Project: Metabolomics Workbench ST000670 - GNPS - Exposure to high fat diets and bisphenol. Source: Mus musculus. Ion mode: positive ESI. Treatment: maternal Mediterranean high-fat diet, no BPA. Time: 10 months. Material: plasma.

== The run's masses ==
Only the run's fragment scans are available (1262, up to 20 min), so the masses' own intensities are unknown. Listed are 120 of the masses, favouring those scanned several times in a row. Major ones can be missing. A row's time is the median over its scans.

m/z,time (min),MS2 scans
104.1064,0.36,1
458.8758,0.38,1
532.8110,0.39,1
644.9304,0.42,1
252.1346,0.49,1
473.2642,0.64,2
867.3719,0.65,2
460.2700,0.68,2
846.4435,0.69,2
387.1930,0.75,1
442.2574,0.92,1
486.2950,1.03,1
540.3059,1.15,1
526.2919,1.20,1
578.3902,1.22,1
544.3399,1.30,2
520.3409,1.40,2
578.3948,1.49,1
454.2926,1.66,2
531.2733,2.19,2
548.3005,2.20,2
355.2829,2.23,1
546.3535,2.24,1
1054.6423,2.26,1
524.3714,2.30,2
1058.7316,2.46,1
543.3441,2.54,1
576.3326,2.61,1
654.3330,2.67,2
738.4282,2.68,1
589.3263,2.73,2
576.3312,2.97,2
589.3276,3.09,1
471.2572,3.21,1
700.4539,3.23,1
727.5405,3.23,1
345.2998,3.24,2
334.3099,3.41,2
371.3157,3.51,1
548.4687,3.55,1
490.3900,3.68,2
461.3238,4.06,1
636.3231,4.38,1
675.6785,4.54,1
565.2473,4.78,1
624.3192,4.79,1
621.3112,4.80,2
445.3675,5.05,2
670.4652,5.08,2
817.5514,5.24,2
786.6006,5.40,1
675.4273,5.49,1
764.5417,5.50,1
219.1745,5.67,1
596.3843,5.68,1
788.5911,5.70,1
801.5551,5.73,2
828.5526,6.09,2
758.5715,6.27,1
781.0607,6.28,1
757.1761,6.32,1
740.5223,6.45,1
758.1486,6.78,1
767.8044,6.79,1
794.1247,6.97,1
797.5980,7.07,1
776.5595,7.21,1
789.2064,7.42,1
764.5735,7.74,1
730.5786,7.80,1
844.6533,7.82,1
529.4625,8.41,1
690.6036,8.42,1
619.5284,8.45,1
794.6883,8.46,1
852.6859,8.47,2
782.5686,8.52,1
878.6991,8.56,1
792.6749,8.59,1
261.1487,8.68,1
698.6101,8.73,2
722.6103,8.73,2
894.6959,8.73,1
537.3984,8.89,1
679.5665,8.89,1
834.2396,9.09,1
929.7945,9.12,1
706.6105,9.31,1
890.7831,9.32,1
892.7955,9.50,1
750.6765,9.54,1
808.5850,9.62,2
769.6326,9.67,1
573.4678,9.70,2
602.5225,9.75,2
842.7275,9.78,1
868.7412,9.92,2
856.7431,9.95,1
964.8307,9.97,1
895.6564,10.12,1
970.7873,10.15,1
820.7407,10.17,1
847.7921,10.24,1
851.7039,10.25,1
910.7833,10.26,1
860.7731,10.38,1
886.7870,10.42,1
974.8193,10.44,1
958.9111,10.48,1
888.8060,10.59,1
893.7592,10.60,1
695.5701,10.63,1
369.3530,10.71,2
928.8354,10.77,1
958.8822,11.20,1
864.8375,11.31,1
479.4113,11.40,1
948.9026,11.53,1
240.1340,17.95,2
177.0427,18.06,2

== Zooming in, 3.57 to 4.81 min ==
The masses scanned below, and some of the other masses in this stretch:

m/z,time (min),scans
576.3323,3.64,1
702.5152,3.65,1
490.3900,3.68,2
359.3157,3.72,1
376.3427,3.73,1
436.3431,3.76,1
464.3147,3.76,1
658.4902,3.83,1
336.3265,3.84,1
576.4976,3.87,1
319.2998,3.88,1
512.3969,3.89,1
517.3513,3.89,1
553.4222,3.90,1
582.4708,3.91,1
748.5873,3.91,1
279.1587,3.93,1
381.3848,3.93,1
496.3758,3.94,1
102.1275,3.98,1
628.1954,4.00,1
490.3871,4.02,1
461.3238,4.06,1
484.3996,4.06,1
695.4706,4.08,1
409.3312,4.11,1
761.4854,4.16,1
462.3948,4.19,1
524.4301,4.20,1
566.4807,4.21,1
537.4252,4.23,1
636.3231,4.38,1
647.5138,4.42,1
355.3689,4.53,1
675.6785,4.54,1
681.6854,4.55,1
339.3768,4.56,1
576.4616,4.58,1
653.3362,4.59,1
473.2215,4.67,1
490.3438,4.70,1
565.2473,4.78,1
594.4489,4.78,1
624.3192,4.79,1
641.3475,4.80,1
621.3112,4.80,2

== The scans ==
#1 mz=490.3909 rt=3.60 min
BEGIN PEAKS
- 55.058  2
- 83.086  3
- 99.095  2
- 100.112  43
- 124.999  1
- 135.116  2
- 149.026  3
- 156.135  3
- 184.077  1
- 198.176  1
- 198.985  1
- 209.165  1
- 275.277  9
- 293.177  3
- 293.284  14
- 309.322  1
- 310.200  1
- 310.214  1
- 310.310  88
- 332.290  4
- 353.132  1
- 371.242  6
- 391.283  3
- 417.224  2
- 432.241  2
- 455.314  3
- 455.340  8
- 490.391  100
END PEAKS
C30H52NO4+; most likely C30H51NO4 as [M+H]+. No structure assigned. A better scan would help confirm this.
Peaks: m/z 100.112 C6H14N+ | m/z 293.284 C20H37O+ (loss of C10H15NO3) | m/z 310.310 C20H40NO+ (loss of C10H12O3) | m/z 490.391 C30H52NO4+ (precursor)

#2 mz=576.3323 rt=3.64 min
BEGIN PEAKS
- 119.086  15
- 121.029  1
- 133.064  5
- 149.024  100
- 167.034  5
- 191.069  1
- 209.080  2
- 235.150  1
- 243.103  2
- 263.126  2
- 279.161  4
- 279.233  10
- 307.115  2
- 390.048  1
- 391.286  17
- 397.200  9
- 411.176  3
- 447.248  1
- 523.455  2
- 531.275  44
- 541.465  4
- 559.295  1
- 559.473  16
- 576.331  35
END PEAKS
Neutral losses: C2H7N to 531.275. Fragments with one fitting formula: 119.086 C9H11+. Ranked ion formulas (unconfirmed): C28H51NO9P+, score 0.26; C35H46NO6+, score 0.19. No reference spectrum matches.

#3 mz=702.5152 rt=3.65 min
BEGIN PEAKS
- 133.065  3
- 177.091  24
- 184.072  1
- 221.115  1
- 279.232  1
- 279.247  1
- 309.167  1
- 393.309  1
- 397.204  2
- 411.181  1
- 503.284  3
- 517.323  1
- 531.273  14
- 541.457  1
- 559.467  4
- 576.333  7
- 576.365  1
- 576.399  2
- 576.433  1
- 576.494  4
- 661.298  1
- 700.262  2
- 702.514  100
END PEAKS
[M+H]+ of C39H67N5O6; probably Soblidotin, CCC(C)C(C(CC(=O)N1CCCC1C(OC)C(C)C(=O)NCCc1ccccc1)OC)N(C)C(=O)C(NC(=O)C(C(C)C)N(C)C)C(C)C or a near isomer. A better scan would help confirm this.
Peaks: m/z 133.065 C9H9O+ | m/z 177.091 C11H13O2+ | m/z 279.232 C18H31O2+ | m/z 503.284 C26H39N4O6+ (loss of C13H29N) | m/z 576.399 C32H54N3O6+ (loss of C7H14N2) | m/z 702.514 C39H68N5O6+ (precursor)
Structure candidates for C39H67N5O6 [M+H]+, most likely first: Soblidotin, CCC(C)C(C(CC(=O)N1CCCC1C(OC)C(C)C(=O)NCCc1ccccc1)OC)N(C)C(=O)C(NC(=O)C(C(C)C)N(C)C)C(C)C (0.11) | other (0.89)

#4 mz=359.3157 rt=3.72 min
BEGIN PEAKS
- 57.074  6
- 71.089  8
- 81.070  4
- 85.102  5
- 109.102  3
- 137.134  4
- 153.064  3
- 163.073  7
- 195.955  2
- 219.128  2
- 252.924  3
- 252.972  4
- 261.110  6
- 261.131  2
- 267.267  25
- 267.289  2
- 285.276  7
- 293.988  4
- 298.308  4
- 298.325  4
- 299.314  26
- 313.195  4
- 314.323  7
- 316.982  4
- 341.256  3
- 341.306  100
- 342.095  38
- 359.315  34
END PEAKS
Tentatively the lipid MG 18:0 (C21H42O4, [M+H]+). A better scan would help confirm this.
Peaks: m/z 81.070 C6H9+ | m/z 85.102 C6H13+ | m/z 137.134 C10H17+ | m/z 267.267 C18H35O+ (loss of C3H8O3) | m/z 341.306 C21H41O3+ (loss of H2O) | m/z 359.315 C21H43O4+ (precursor)

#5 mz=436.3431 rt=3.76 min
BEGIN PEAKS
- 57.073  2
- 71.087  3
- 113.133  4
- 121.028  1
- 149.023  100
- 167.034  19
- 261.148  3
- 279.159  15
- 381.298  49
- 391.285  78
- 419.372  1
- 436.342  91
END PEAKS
C26H46NO4+; most likely C26H42O4 as [M+NH4]+. No structure assigned.
Peaks: m/z 149.023 C8H5O3+ | m/z 167.034 C8H7O4+ | m/z 279.159 C16H23O4+ (loss of C10H23N) | m/z 381.298 C23H41O4+ (loss of C3H5N) | m/z 391.285 C24H39O4+ (loss of C2H7N) | m/z 436.342 C26H46NO4+ (precursor)

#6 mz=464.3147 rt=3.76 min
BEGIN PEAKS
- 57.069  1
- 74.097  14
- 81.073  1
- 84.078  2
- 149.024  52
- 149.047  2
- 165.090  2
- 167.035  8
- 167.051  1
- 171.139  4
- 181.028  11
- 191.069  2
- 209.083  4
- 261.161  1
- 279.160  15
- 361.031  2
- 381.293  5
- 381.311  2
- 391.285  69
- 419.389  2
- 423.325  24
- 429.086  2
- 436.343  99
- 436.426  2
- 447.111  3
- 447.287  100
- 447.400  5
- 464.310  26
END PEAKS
Neutral losses: NH3 to 447.287. Fragments with one fitting formula: 74.097 C4H12N+. Formula: undetermined. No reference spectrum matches.

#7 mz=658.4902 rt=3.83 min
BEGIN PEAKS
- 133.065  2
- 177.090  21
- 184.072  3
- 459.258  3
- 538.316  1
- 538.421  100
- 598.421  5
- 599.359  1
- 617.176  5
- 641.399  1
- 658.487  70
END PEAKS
Ranked ion formulas (unconfirmed): C36H68NO9+, score 0.33. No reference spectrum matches.

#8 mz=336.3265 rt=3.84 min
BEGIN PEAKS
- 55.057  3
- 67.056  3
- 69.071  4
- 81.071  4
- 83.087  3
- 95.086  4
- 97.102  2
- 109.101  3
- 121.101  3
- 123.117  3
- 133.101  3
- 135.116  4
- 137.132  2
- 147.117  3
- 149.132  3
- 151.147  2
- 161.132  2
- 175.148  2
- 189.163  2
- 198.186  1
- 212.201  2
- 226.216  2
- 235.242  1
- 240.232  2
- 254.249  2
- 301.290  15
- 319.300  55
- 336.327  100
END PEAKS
Ion formula C22H42NO+; adduct and structure open.
Peaks: m/z 69.071 C5H9+ | m/z 81.071 C6H9+ | m/z 83.087 C6H11+ | m/z 95.086 C7H11+ | m/z 109.101 C8H13+ | m/z 121.101 C9H13+ | m/z 123.117 C9H15+ | m/z 133.101 C10H13+ | m/z 135.116 C10H15+ | m/z 147.117 C11H15+ | m/z 149.132 C11H17+ (loss of C11H25NO) | m/z 161.132 C12H17+ | m/z 240.232 C15H30NO+ (loss of C7H12) | m/z 254.249 C16H32NO+ (loss of C6H10) | m/z 301.290 C22H37+ (loss of H2O + NH3) | m/z 319.300 C22H39O+ (loss of NH3) | m/z 336.327 C22H42NO+ (precursor)

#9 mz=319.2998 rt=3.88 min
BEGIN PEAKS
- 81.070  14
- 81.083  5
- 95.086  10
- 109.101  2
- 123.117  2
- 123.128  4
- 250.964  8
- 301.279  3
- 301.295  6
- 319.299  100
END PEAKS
C22H39O+; most likely C22H38O as [M+H]+. No structure assigned.
Peaks: m/z 81.070 C6H9+ | m/z 95.086 C7H11+ | m/z 109.101 C8H13+ | m/z 123.117 C9H15+ (loss of C13H24O) | m/z 319.299 C22H39O+ (precursor)

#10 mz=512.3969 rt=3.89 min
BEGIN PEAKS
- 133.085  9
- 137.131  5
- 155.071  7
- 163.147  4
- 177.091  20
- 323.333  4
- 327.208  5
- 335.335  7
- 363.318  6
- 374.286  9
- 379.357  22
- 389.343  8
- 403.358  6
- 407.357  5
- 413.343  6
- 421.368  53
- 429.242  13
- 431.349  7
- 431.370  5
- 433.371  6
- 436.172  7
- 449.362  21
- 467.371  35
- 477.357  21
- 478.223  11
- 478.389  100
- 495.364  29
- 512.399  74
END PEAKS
Ion formula probably C29H54NO6+. A better scan would help confirm this.
Peaks: m/z 155.071 C8H11O3+ | m/z 163.147 C12H19+ | m/z 177.091 C11H13O2+ | m/z 323.333 C22H43O+ (loss of C7H11NO5) | m/z 379.357 C25H47O2+ (loss of C4H7NO4) | m/z 389.343 C26H45O2+ (loss of C3H9NO4) | m/z 403.358 C27H47O2+ (loss of C2H7NO4) | m/z 413.343 C28H45O2+ | m/z 421.368 C27H49O3+ (loss of C2H5NO3) | m/z 433.371 C28H49O3+ (loss of CH5NO3) | m/z 449.362 C28H49O4+ (loss of CH5NO2) | m/z 467.371 C28H51O5+ (loss of CH3NO) | m/z 477.357 C29H49O5+ (loss of H2O + NH3) | m/z 512.399 C29H54NO6+ (precursor)

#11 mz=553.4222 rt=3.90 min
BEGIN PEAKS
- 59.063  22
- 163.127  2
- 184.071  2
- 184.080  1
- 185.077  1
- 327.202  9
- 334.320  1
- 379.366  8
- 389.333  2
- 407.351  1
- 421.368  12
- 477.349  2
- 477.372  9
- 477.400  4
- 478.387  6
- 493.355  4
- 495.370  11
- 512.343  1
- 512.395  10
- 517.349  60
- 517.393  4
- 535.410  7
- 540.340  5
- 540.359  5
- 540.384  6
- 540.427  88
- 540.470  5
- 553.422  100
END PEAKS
Ion formula probably C31H57N2O6+. This ion alone may not settle the call. Much of the strong signal is not assigned to this ion.

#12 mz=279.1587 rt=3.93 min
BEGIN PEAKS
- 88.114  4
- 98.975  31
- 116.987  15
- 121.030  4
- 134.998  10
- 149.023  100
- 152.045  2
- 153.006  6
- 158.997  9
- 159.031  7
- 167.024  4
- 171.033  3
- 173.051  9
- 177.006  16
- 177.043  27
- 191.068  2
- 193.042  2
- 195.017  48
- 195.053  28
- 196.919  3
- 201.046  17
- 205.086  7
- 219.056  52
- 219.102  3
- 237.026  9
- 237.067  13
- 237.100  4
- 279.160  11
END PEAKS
C16H23O4+; most likely C16H22O4 as [M+H]+. No structure assigned.

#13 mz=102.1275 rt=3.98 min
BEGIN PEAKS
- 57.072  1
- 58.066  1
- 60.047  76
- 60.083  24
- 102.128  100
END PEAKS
Ion formula probably C6H16N+.

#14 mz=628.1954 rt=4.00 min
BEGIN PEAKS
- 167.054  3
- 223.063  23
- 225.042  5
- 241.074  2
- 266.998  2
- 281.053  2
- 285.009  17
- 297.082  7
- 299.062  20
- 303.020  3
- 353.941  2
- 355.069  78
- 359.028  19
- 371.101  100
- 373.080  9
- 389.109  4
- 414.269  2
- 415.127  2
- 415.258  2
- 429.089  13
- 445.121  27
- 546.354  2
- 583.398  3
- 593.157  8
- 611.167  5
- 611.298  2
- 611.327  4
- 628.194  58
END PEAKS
Likely siloxane background ion.

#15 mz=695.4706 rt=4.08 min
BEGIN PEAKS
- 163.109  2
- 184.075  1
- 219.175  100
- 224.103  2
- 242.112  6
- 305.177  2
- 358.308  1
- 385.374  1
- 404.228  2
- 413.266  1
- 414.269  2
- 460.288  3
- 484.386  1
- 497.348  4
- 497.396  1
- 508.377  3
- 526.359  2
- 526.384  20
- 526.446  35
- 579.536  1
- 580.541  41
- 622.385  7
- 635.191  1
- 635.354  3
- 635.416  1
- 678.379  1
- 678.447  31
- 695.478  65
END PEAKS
Ion formula probably C40H63N4O6+.
Peaks: m/z 219.175 C15H23O+ | m/z 526.384 C28H52N3O6+ (loss of C12H11N) | m/z 622.385 C36H52N3O6+ (loss of C4H11N) | m/z 678.447 C40H60N3O6+ (loss of NH3) | m/z 695.478 C40H63N4O6+ (precursor)

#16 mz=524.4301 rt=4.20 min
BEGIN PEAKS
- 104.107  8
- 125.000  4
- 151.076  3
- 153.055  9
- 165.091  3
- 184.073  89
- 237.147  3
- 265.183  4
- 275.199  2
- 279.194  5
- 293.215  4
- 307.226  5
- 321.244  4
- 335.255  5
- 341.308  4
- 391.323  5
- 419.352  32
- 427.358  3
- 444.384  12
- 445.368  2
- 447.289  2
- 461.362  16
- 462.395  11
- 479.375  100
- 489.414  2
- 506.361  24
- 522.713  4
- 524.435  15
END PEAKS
Neutral losses: C2H7N to 479.375. Fragments with one fitting formula: 104.107 C5H14NO+. Formula: undetermined. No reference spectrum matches.

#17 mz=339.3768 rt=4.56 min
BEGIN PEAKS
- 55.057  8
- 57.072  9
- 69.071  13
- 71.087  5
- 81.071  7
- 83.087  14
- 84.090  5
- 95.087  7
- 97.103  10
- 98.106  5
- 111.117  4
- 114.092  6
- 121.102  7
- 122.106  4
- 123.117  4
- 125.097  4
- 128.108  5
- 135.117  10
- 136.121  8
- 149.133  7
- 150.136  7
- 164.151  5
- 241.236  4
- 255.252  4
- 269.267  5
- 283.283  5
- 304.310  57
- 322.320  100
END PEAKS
Fragments with one fitting formula: 135.117 C10H15+, 121.102 C9H13+, 97.103 C7H13+, 95.087 C7H11+, 83.087 C6H11+, 81.071 C6H9+, 69.071 C5H9+. Formula: undetermined. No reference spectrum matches.

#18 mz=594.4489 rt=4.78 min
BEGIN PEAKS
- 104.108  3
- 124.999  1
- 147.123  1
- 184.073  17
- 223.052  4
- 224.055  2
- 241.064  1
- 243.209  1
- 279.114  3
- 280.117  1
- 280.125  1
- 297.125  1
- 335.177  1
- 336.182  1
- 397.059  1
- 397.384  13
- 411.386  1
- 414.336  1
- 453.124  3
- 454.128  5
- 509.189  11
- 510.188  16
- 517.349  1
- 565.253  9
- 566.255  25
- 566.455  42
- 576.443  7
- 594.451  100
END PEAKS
Lipid: LPC 23:0 (C31H64NO7P, [M+H]+).
Peaks: m/z 104.108 C5H14NO+ | m/z 184.073 C5H15NO4P+ | m/z 223.052 C11H12O3P+ | m/z 279.114 C15H20O3P+ | m/z 397.384 C29H49+ | m/z 566.455 C30H65NO6P+ (loss of CO) | m/z 576.443 C31H63NO6P+ (loss of H2O) | m/z 594.451 C31H65NO7P+ (precursor)

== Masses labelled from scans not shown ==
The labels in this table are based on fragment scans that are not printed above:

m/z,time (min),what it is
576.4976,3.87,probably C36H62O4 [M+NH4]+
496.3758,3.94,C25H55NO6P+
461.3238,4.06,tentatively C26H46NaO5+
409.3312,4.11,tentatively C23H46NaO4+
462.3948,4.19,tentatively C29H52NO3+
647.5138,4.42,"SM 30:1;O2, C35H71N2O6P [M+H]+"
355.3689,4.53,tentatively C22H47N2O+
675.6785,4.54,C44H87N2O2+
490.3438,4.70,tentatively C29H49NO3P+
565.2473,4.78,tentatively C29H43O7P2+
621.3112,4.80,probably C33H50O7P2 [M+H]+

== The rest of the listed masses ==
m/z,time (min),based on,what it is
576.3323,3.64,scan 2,unassigned
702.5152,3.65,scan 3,"likely Soblidotin or an isomer, C39H67N5O6 [M+H]+"
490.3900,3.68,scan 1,probably C30H51NO4 [M+H]+
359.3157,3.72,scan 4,"tentatively MG 18:0, C21H42O4 [M+H]+"
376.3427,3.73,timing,probably [M+NH4]+ of the molecule that gives 359.3157 (tentatively MG 18:0)
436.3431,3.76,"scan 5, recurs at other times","probably C26H42O4 [M+NH4]+ (perhaps background, or a peak's tail)"
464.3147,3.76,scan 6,unassigned
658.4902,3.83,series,"likely a PEG-type polymer or detergent, in a series with steps of C2H4O"
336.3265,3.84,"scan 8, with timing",probably [M+NH4]+ of the molecule that gives 319.2998 (C22H38O)
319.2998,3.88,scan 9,probably C22H38O [M+H]+
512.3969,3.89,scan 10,tentatively C29H54NO6+
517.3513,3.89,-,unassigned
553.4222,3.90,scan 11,tentatively C31H57N2O6+ (the spectrum may be mixed)
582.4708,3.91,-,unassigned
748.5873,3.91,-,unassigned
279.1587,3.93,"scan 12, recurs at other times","probably C16H22O4 [M+H]+ (perhaps background, or a peak's tail)"
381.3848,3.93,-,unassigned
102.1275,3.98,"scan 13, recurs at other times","tentatively C6H16N+ (perhaps background, or a peak's tail)"
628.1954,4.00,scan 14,probably a siloxane background ion
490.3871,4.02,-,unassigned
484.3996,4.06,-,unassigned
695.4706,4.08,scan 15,tentatively C40H63N4O6+
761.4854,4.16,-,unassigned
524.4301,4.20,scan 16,unassigned
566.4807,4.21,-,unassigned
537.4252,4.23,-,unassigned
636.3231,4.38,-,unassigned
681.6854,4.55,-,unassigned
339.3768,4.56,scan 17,unassigned
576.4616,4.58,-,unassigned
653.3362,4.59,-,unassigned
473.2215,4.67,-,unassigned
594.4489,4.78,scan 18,"LPC 23:0, C31H64NO7P [M+H]+"
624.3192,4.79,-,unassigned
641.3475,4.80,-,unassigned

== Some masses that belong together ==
- At 3.72 min, 2 masses probably come from one molecule, tentatively MG 18:0 (C21H42O4): 359.3157 [M+H]+ and 376.3427 [M+NH4]+.
- At 3.88 min, 2 masses probably come from one molecule, C22H38O: 319.2998 [M+H]+ and 336.3265 [M+NH4]+.